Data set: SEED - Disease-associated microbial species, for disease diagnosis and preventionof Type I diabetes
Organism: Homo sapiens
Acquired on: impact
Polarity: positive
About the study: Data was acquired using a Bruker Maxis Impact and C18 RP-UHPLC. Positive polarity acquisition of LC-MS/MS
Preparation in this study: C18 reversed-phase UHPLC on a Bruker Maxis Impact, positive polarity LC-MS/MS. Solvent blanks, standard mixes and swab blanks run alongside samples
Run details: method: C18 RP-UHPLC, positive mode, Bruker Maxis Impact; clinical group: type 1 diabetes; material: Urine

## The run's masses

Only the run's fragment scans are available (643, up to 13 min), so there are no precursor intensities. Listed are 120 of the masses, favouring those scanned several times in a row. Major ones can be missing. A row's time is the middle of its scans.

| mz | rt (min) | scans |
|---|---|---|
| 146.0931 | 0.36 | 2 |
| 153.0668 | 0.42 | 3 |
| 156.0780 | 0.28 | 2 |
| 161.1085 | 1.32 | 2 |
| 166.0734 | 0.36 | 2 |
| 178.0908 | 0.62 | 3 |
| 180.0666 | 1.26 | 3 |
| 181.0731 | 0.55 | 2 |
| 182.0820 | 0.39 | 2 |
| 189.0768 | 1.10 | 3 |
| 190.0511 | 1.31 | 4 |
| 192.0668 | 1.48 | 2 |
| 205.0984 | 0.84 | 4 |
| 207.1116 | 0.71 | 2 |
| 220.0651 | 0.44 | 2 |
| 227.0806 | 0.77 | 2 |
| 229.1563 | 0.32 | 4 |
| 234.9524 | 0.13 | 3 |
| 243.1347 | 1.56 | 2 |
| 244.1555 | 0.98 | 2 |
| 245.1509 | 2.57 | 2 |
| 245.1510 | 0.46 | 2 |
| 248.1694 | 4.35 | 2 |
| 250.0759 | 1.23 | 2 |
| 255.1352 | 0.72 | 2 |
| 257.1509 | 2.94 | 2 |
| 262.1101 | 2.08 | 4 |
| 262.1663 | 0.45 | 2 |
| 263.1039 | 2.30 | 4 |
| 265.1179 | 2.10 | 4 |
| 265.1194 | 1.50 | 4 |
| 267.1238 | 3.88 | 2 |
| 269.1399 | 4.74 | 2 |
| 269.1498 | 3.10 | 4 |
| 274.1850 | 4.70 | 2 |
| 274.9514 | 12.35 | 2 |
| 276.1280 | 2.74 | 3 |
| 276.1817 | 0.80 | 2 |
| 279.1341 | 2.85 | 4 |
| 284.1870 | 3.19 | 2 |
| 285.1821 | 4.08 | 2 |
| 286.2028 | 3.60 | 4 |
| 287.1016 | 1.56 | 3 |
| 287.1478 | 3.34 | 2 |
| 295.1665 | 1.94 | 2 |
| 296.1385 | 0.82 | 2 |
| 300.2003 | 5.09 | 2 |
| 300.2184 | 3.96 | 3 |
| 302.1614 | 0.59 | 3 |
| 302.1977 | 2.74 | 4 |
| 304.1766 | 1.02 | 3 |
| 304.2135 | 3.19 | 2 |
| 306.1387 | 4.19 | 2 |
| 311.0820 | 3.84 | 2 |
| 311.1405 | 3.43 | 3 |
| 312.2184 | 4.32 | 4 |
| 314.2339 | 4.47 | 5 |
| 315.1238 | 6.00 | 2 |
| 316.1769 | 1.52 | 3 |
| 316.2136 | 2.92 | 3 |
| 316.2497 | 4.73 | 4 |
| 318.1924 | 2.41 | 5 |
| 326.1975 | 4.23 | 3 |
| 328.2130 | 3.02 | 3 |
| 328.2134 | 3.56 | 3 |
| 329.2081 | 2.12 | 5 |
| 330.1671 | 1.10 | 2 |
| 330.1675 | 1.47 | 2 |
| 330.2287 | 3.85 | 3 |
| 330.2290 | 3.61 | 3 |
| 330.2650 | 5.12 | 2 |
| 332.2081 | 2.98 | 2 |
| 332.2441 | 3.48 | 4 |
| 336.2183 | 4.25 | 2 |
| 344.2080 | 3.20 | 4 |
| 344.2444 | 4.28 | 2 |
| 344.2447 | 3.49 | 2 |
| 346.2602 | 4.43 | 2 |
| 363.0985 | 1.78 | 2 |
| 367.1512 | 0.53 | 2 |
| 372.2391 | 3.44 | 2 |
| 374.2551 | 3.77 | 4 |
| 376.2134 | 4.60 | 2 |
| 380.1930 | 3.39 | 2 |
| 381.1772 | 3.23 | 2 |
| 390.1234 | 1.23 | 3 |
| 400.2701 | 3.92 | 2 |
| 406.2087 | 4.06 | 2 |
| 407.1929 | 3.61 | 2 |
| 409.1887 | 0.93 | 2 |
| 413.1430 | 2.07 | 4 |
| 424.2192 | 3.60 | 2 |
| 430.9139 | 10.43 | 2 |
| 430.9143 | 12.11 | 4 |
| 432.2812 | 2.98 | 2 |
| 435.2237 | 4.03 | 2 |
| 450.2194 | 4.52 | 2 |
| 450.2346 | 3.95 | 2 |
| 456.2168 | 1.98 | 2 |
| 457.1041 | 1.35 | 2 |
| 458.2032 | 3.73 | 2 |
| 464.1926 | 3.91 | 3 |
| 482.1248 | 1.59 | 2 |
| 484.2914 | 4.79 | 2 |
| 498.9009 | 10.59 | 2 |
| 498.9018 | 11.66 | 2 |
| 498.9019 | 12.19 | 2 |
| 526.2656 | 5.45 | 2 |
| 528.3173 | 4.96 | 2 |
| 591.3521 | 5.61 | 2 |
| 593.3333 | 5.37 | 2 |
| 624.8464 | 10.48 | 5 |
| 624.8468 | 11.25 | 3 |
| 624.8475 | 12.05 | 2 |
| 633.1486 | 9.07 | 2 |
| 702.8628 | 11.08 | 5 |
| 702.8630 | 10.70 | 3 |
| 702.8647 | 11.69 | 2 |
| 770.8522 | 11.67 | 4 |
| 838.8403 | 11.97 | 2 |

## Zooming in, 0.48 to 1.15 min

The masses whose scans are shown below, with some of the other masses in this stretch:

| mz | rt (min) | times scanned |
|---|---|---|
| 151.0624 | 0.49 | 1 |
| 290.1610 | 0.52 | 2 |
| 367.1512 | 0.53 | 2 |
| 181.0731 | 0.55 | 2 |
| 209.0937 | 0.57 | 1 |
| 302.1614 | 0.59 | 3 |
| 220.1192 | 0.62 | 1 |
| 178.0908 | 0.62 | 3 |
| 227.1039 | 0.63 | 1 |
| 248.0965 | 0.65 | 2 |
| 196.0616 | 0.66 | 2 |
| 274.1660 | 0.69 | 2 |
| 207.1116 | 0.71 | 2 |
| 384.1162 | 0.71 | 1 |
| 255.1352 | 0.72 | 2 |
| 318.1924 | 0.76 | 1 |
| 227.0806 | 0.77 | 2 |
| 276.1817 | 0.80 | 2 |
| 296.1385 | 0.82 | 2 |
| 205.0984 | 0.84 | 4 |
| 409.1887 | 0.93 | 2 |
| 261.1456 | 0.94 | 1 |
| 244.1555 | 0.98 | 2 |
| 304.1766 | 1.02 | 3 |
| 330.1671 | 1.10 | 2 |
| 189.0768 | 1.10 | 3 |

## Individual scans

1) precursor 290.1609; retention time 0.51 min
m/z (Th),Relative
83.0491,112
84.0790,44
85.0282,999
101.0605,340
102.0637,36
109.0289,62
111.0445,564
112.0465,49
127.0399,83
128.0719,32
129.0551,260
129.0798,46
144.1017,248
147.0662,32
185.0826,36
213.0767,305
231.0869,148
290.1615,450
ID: Fragments are those of a acylcarnitine. Mass fits CAR 6:1;O2, C13H23NO6, as [M+H]+.
Annotated peaks:
  m/z 290.1615 precursor
  m/z 231.0869 C10H15O6+ (C3H9N lost)
  m/z 213.0767 C10H13O5+
  m/z 144.1017 C7H14NO2+
  m/z 129.0551 C6H9O3+
  m/z 127.0399 C6H7O3+
  m/z 111.0445 C6H7O2+
  m/z 109.0289 C6H5O2+
  m/z 101.0605 C5H9O2+
  m/z 85.0282 C4H5O2+
  m/z 83.0491 C5H7O+

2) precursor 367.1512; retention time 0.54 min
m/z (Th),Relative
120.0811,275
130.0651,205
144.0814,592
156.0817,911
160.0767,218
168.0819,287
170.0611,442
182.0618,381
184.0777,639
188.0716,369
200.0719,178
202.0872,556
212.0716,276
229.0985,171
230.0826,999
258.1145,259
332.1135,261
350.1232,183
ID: Ion formula C17H23N2O7+; adduct and structure open. (p = 1.00).
Annotated peaks:
  m/z 350.1232 C17H20NO7+ (NH3 lost)
  m/z 332.1135 C17H18NO6+ (H2O + NH3 lost)
  m/z 258.1145 C15H16NO3+
  m/z 230.0826 C13H12NO3+
  m/z 229.0985 C13H13N2O2+
  m/z 202.0872 C12H12NO2+
  m/z 200.0719 C12H10NO2+
  m/z 188.0716 C11H10NO2+
  m/z 182.0618 C12H8NO+
  m/z 170.0611 C11H8NO+
  m/z 168.0819 C12H10N+
  m/z 160.0767 C10H10NO+
  m/z 156.0817 C11H10N+
  m/z 144.0814 C10H10N+
  m/z 130.0651 C9H8N+
  m/z 120.0811 C8H10N+

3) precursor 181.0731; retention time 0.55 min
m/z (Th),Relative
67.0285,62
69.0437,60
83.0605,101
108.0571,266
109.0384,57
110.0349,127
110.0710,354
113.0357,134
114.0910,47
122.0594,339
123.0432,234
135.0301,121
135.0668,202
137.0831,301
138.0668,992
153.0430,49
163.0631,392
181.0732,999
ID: [M+H]+ of C7H8N4O2. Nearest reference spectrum Theobromine, Cn1cnc2c1c(=O)[nH]c(=O)n2C; the fit is partial, so an isomer is as likely. Class: Organoheterocyclic compounds > Imidazopyrimidines.
Annotated peaks:
  m/z 181.0732 precursor
  m/z 163.0631 C7H7N4O+ (H2O lost)
  m/z 138.0668 C6H8N3O+ (HNCO lost)
  m/z 137.0831 C6H9N4+ (CO2 lost)
  m/z 135.0668 C6H7N4+ (CH2O2 lost)
  m/z 123.0432 C5H5N3O+•
  m/z 113.0357 C4H5N2O2+ (C3H4N2 lost)
  m/z 110.0710 C5H8N3+ (C2HNO2 lost)
  m/z 83.0605 C4H7N2+ (C3H2N2O2 lost)
  m/z 67.0285 C3H3N2+

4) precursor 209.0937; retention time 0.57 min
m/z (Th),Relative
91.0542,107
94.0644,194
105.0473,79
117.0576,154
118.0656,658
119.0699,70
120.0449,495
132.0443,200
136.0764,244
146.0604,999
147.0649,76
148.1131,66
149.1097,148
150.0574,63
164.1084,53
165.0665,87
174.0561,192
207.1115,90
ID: Level 3: C10H12N2O3 | [M+H]+ | Kynurenine or isomer | Nc1ccccc1C(=O)CC(N)C(=O)O. Compound class: Organic oxygen compounds / Organooxygen compounds.
Annotated peaks:
  m/z 174.0561 C10H8NO2+ (H2O + NH3 lost)
  m/z 146.0604 C9H8NO+ (CH5NO2 lost)
  m/z 136.0764 C8H10NO+ (C2H3NO2 lost)
  m/z 132.0443 C8H6NO+ (C2H7NO2 lost)
  m/z 120.0449 C7H6NO+ (C3H7NO2 lost)
  m/z 118.0656 C8H8N+ (C2H5NO3 lost)
  m/z 117.0576 C8H7N+•
  m/z 94.0644 C6H8N+
  m/z 91.0542 C7H7+

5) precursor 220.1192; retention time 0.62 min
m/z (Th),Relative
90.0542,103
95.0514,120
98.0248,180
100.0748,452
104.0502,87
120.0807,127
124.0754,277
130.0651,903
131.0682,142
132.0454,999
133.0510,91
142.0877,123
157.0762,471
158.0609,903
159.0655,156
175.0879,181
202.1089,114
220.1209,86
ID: [M+H]+ of C9H17NO5, probably pantothenic acid, CC(C)(CO)C(O)C(=O)NCCC(=O)O. (p = 0.79).
Annotated peaks:
  m/z 220.1209 precursor
  m/z 202.1089 C9H16NO4+ (H2O lost)
  m/z 142.0877 C7H12NO2+ (C2H6O3 lost)
  m/z 132.0454 C8H6NO+
  m/z 130.0651 C9H8N+
  m/z 124.0754 C7H10NO+
  m/z 120.0807 C8H10N+
  m/z 104.0502 C7H6N+
  m/z 98.0248 C4H4NO2+
  m/z 90.0542 C3H8NO2+
Candidates for C9H17NO5 [M+H]+, with the chance of each:
  pantothenic acid, CC(C)(CO)C(O)C(=O)NCCC(=O)O: 79%
  3-[(2,4-dihydroxy-4-methylpentanoyl)amino]propanoic acid, CC(C)(O)CC(O)C(=O)NCCC(=O)O: 3%
  other: 18%

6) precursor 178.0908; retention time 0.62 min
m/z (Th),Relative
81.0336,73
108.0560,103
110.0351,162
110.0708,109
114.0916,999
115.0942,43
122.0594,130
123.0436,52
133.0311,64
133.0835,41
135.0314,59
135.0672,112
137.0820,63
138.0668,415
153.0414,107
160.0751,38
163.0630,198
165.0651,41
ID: Best ion formula, uncertain: C7H16NO2S+. The call may need more than this one scan. Much of the strong signal is not assigned to this ion.

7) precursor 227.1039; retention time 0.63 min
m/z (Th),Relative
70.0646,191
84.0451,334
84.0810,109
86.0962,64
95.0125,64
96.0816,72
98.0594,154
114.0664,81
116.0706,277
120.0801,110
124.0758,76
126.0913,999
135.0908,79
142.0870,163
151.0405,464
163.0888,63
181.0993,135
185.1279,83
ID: C10H15N2O4+; most likely C10H14N2O4 as [M+H]+. No structure assigned. (p = 0.86). Likely class: Carboxylic acids and derivatives.
Annotated peaks:
  m/z 151.0405 C8H7O3+ (C2H8N2O lost)
  m/z 142.0870 C7H12NO2+ (C3H3NO2 lost)
  m/z 126.0913 C7H12NO+
  m/z 124.0758 C7H10NO+
  m/z 120.0801 C8H10N+
  m/z 116.0706 C5H10NO2+
  m/z 98.0594 C5H8NO+
  m/z 96.0816 C6H10N+
  m/z 95.0125 C5H3O2+
  m/z 86.0962 C5H12N+
  m/z 84.0810 C5H10N+
  m/z 84.0451 C4H6NO+
  m/z 70.0646 C4H8N+

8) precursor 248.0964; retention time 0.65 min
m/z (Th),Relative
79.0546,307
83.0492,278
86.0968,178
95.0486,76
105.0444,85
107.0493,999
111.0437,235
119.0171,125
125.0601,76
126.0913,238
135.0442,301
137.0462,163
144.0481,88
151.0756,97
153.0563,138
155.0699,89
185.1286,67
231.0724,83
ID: Best ion formula, uncertain: C10H18NO4S+. (p = 0.77).
Annotated peaks:
  m/z 155.0699 C8H11O3+ (C2H7NOS lost)
  m/z 151.0756 C9H11O2+
  m/z 135.0442 C8H7O2+
  m/z 125.0601 C7H9O2+
  m/z 119.0171 C4H7O2S+
  m/z 111.0437 C6H7O2+
  m/z 107.0493 C7H7O+
  m/z 95.0486 C6H7O+
  m/z 83.0492 C5H7O+
  m/z 79.0546 C6H7+

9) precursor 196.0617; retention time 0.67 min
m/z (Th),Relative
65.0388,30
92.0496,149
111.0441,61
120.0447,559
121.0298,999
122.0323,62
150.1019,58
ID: C9H10NO4+; most likely C9H9NO4 as [M+H]+. No structure assigned. (p = 0.99). Likely class: Benzene and substituted derivatives.
Annotated peaks:
  m/z 121.0298 C7H5O2+ (C2H5NO2 lost)
  m/z 120.0447 C7H6NO+ (C2H4O3 lost)
  m/z 111.0441 C6H7O2+ (C3H3NO2 lost)
  m/z 92.0496 C6H6N+
Candidates for C9H9NO4 [M+H]+, with the chance of each:
  Salicyluric acid, O=C(O)CNC(=O)c1ccccc1O: 9%
  4-Hydroxyhippuric acid, O=C(O)CNC(=O)c1ccc(O)cc1: 5%
  m-Hydroxyhippuric acid, O=C(O)CNC(=O)c1cccc(O)c1: 4%
  other: 82%

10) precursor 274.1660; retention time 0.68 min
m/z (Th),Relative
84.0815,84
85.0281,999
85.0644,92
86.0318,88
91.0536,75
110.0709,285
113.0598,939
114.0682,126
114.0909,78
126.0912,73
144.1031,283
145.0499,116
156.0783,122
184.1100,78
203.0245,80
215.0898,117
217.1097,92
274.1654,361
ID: [M+H]+ of CAR 6:1;O, C13H23NO5 (rule-based lipid annotation).
Annotated peaks:
  m/z 274.1654 precursor
  m/z 145.0499 C6H9O4+
  m/z 144.1031 C7H14NO2+
  m/z 126.0912 C7H12NO+
  m/z 114.0909 C6H12NO+
  m/z 113.0598 C6H9O2+
  m/z 91.0536 C7H7+
  m/z 85.0644 C5H9O+
  m/z 85.0281 C4H5O2+
  m/z 84.0815 C5H10N+

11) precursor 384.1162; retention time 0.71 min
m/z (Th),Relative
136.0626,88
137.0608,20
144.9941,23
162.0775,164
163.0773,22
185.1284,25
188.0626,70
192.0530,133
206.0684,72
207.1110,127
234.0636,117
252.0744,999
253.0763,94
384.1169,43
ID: [M+H]+ of S-N6-succinyladenosine (C14H17N5O8); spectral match. O=C(O)CC(Nc1ncnc2c1ncn2C1OC(CO)C(O)C1O)C(=O)O.
Annotated peaks:
  m/z 384.1169 precursor
  m/z 252.0744 C9H10N5O4+ (piece *n1cnc2c(NC(CC(=O)O)C(=O)O)ncnc21)
  m/z 234.0636 C9H8N5O3+
  m/z 206.0684 C8H8N5O2+
  m/z 192.0530 C7H6N5O2+
  m/z 136.0626 C5H6N5+ protonated adenine

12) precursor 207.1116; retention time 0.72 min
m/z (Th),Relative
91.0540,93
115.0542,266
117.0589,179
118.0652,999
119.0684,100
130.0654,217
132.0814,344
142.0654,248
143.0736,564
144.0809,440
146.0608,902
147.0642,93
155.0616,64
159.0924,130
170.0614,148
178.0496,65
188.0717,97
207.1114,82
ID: Ion formula C9H16N2NaO2+; adduct and structure open. Another ion of the same compound would help confirm this. Much of the strong signal is not assigned to this ion.

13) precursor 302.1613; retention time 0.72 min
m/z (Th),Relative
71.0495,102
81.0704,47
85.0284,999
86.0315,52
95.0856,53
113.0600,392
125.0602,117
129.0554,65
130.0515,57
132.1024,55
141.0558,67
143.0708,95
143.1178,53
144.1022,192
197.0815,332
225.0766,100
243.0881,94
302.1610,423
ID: Level 3: CAR 7:2;O2 | C14H23NO6 | [M+H]+.
Annotated peaks:
  m/z 302.1610 precursor
  m/z 243.0881 C11H15O6+ (C3H9N lost)
  m/z 225.0766 C11H13O5+
  m/z 197.0815 C10H13O4+
  m/z 144.1022 C7H14NO2+
  m/z 143.0708 C7H11O3+
  m/z 141.0558 C7H9O3+
  m/z 132.1024 C6H14NO2+
  m/z 130.0515 C5H8NO3+
  m/z 129.0554 C6H9O3+
  m/z 125.0602 C7H9O2+
  m/z 113.0600 C6H9O2+
  m/z 95.0856 C7H11+
  m/z 85.0284 C4H5O2+
  m/z 81.0704 C6H9+
  m/z 71.0495 C4H7O+

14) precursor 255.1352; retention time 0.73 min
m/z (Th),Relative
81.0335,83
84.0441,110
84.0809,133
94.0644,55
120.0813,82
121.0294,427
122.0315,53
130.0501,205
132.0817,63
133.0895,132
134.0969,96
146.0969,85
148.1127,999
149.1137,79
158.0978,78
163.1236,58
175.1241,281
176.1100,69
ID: C12H19N2O4+; most likely C12H18N2O4 as [M+H]+. No structure assigned. (p = 0.86).
Annotated peaks:
  m/z 175.1241 C11H15N2+ (CH4O4 lost)
  m/z 163.1236 C10H15N2+ (C2H4O4 lost)
  m/z 158.0978 C11H12N+
  m/z 148.1127 C10H14N+
  m/z 146.0969 C10H12N+
  m/z 134.0969 C9H12N+
  m/z 133.0895 C9H11N+•
  m/z 132.0817 C9H10N+
  m/z 130.0501 C5H8NO3+
  m/z 121.0294 C7H5O2+
  m/z 120.0813 C8H10N+
  m/z 94.0644 C6H8N+
  m/z 84.0809 C5H10N+
  m/z 84.0441 C4H6NO+
  m/z 81.0335 C5H5O+

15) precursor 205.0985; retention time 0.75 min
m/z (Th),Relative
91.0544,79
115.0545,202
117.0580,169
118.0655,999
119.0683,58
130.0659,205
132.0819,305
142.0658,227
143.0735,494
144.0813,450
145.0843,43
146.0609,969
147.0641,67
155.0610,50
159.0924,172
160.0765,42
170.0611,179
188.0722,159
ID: Putatively Tryptophan (C11H12N2O2, [M+H]+): [nH]1cc(CC(N)C(=O)O)c2ccccc12.
Annotated peaks:
  m/z 188.0722 C11H10NO2+ (NH3 lost)
  m/z 170.0611 C11H8NO+ (H2O + NH3 lost)
  m/z 159.0924 C10H11N2+ tryptophan immonium
  m/z 146.0609 C9H8NO+ (C2H5NO lost)
  m/z 144.0813 C10H10N+ (CH3NO2 lost)
  m/z 143.0735 C10H9N+•
  m/z 142.0658 C10H8N+ (CH5NO2 lost)
  m/z 132.0819 C9H10N+ (piece *Cc1c[nH]c2ccccc12)
  m/z 130.0659 C9H8N+ indolylmethyl (quinolinium)
  m/z 118.0655 C8H8N+ (piece *c1c[nH]c2ccccc12)
  m/z 117.0580 C8H7N+•
  m/z 115.0545 C9H7+ (C2H6N2O2 lost)
  m/z 91.0544 C7H7+

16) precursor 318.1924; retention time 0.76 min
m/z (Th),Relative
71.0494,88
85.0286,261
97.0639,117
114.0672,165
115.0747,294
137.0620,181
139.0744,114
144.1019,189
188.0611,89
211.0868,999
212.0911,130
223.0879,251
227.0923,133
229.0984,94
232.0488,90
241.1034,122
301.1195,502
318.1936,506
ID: Best ion formula, uncertain: C15H28NO6+. The call may need more than this one scan. Much of the strong signal is not assigned to this ion.

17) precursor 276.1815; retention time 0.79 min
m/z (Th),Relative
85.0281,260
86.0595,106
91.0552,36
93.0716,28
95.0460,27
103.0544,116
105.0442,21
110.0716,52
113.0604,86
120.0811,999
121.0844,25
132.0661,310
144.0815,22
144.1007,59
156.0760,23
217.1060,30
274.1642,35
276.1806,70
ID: Likely the lipid CAR 6:0;O (C13H25NO5, [M+H]+). (p = 0.73).
Annotated peaks:
  m/z 276.1806 precursor
  m/z 132.0661 C5H10NO3+
  m/z 120.0811 C8H10N+
  m/z 113.0604 C6H9O2+
  m/z 103.0544 C8H7+
  m/z 86.0595 C4H8NO+
  m/z 85.0281 C4H5O2+

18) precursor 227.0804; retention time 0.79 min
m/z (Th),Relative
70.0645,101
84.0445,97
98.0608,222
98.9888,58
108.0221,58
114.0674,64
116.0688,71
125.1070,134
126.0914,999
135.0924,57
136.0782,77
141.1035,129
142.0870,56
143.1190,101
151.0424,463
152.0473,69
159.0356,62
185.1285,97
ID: Comes out with scan 15, and together they fit one molecule, C11H12N2O2, as [M+H]+ there and [M+Na]+ here. The ion is then C11H12N2NaO2+.

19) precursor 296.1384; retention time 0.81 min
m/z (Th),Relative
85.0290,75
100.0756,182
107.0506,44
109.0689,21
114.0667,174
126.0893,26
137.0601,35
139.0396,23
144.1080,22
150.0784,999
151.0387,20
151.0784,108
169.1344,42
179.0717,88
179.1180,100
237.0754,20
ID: Neutral losses: C6H10O4 to 150.0784. By mass alone: 85.0290 C4H5O2+.

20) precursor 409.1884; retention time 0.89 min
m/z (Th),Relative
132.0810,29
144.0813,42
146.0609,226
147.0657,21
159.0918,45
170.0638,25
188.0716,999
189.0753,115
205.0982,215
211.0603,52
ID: Ion formula C22H25N4O4+; adduct and structure open. (p = 0.99). Likely class: Indoles and derivatives.
Annotated peaks:
  m/z 205.0982 C11H13N2O2+
  m/z 188.0716 C11H10NO2+
  m/z 159.0918 C10H11N2+
  m/z 146.0609 C9H8NO+
  m/z 144.0813 C10H10N+

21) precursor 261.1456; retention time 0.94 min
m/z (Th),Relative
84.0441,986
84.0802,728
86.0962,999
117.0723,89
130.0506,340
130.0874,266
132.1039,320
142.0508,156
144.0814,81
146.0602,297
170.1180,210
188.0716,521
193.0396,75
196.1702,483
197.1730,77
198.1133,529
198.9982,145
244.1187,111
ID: Likely gamma-Glutamylleucine, CC(C)CC(NC(=O)CCC(N)C(=O)O)C(=O)O or a close isomer (C11H20N2O5, [M+H]+). (p = 0.73). Likely class: Carboxylic acids and derivatives.
Annotated peaks:
  m/z 244.1187 C11H18NO5+ (NH3 lost)
  m/z 198.1133 C10H16NO3+ (CH5NO2 lost)
  m/z 170.1180 C9H16NO2+ (C2H5NO3 lost)
  m/z 146.0602 C9H8NO+
  m/z 144.0814 C10H10N+
  m/z 142.0508 C6H8NO3+
  m/z 130.0874 C6H12NO2+
  m/z 130.0506 C5H8NO3+
  m/z 86.0962 C5H12N+
  m/z 84.0802 C5H10N+
  m/z 84.0441 C4H6NO+
Candidates for C11H20N2O5 [M+H]+, with the chance of each:
  gamma-Glutamylleucine, CC(C)CC(NC(=O)CCC(N)C(=O)O)C(=O)O: 25%
  CC(C)CC(NC(CCC(N)=O)C(=O)O)C(=O)O: 19%
  gamma-Glu-Ile, CCC(C)C(NC(=O)CCC(N)C(=O)O)C(=O)O: 11%
  other: 45%

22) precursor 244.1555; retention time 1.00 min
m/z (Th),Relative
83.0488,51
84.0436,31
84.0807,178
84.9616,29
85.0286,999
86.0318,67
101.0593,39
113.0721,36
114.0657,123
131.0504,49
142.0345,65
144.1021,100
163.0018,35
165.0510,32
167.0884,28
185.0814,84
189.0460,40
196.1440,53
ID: CAR 5:1, C12H21NO4, [M+H]+; acylcarnitine by its class-specific fragments. The chain is known only by its carbons and double bonds.
Annotated peaks:
  m/z 185.0814 C9H13O4+ (C3H9N lost)
  m/z 144.1021 C7H14NO2+
  m/z 131.0504 C9H7O+
  m/z 85.0286 C4H5O2+
  m/z 84.0807 C5H10N+
  m/z 83.0488 C5H7O+

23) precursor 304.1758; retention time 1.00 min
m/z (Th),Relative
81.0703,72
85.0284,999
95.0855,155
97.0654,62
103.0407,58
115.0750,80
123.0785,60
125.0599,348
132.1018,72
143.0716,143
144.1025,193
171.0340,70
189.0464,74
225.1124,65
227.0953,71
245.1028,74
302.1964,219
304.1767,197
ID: Level 3: CAR 7:1;O2 | C14H25NO6 | [M+H]+.
Annotated peaks:
  m/z 304.1767 precursor
  m/z 245.1028 C11H17O6+ (C3H9N lost)
  m/z 225.1124 C12H17O4+
  m/z 144.1025 C7H14NO2+
  m/z 143.0716 C7H11O3+
  m/z 132.1018 C6H14NO2+
  m/z 125.0599 C7H9O2+
  m/z 115.0750 C6H11O2+
  m/z 97.0654 C6H9O+
  m/z 95.0855 C7H11+
  m/z 85.0284 C4H5O2+
  m/z 81.0703 C6H9+

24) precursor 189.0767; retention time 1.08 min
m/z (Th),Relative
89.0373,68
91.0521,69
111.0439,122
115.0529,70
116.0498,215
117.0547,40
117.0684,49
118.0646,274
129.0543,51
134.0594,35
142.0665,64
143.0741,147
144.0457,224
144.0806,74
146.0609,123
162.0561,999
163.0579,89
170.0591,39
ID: Best ion formula, uncertain: C8H13O5+. Another ion of the same compound would help confirm this. Much of the strong signal is not assigned to this ion.

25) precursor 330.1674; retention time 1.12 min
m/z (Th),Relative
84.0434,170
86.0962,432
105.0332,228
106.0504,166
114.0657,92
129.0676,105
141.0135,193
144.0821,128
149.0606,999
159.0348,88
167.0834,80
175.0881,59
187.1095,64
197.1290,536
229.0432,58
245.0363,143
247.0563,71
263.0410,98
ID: By mass alone: 144.0821 C10H10N+, 114.0657 C4H8N3O+, 106.0504 C3H8NO3+, 86.0962 C5H12N+. Possible markers: 86.0962 (leucine or isoleucine immonium). Ranked ion formulas (unconfirmed): C14H24N3O6+, score 0.24.

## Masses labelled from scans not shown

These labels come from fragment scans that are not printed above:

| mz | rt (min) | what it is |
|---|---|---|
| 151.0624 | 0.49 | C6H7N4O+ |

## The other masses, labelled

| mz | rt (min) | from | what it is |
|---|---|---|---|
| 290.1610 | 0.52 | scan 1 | CAR 6:1;O2, C13H23NO6 [M+H]+ |
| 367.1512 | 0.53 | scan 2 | C17H23N2O7+ |
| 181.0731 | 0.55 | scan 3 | tentatively Theobromine or an isomer, C7H8N4O2 [M+H]+ |
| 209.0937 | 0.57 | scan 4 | tentatively Kynurenine or an isomer, C10H12N2O3 [M+H]+ |
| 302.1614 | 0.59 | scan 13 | CAR 7:2;O2, C14H23NO6 [M+H]+ |
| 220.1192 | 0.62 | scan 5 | likely pantothenic acid, C9H17NO5 [M+H]+ |
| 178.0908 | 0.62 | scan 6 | tentatively C7H16NO2S+ (the spectrum may be mixed) |
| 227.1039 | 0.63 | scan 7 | probably C10H14N2O4 [M+H]+ |
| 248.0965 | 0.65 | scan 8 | tentatively C10H18NO4S+ |
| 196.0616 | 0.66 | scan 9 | probably C9H9NO4 [M+H]+ |
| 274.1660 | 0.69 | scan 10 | CAR 6:1;O, C13H23NO5 [M+H]+ |
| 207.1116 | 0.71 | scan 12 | probably C9H16N2NaO2+ (the spectrum may be mixed) |
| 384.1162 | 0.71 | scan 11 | putatively S-N6-succinyladenosine, C14H17N5O8 [M+H]+ |
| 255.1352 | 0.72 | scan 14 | probably C12H18N2O4 [M+H]+ |
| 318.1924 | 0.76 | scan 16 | tentatively C15H28NO6+ (the spectrum may be mixed) |
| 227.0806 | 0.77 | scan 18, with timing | probably [M+Na]+ of the molecule that gives 205.0984 (putatively Tryptophan) |
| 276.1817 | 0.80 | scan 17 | likely CAR 6:0;O, C13H25NO5 [M+H]+ |
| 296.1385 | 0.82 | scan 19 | no label |
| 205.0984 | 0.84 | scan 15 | putatively Tryptophan, C11H12N2O2 [M+H]+ |
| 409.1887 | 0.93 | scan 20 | C22H25N4O4+ |
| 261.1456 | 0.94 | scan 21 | likely gamma-Glutamylleucine or an isomer, C11H20N2O5 [M+H]+ |
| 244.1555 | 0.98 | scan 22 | CAR 5:1, C12H21NO4 [M+H]+ |
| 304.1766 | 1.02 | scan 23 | CAR 7:1;O2, C14H25NO6 [M+H]+ |
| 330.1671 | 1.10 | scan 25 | no label |
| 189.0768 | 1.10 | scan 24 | tentatively C8H13O5+ (the spectrum may be mixed) |

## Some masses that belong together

- At 0.84 min, 2 masses probably come from one molecule, putatively Tryptophan (C11H12N2O2): 205.0984 [M+H]+ and 227.0806 [M+Na]+.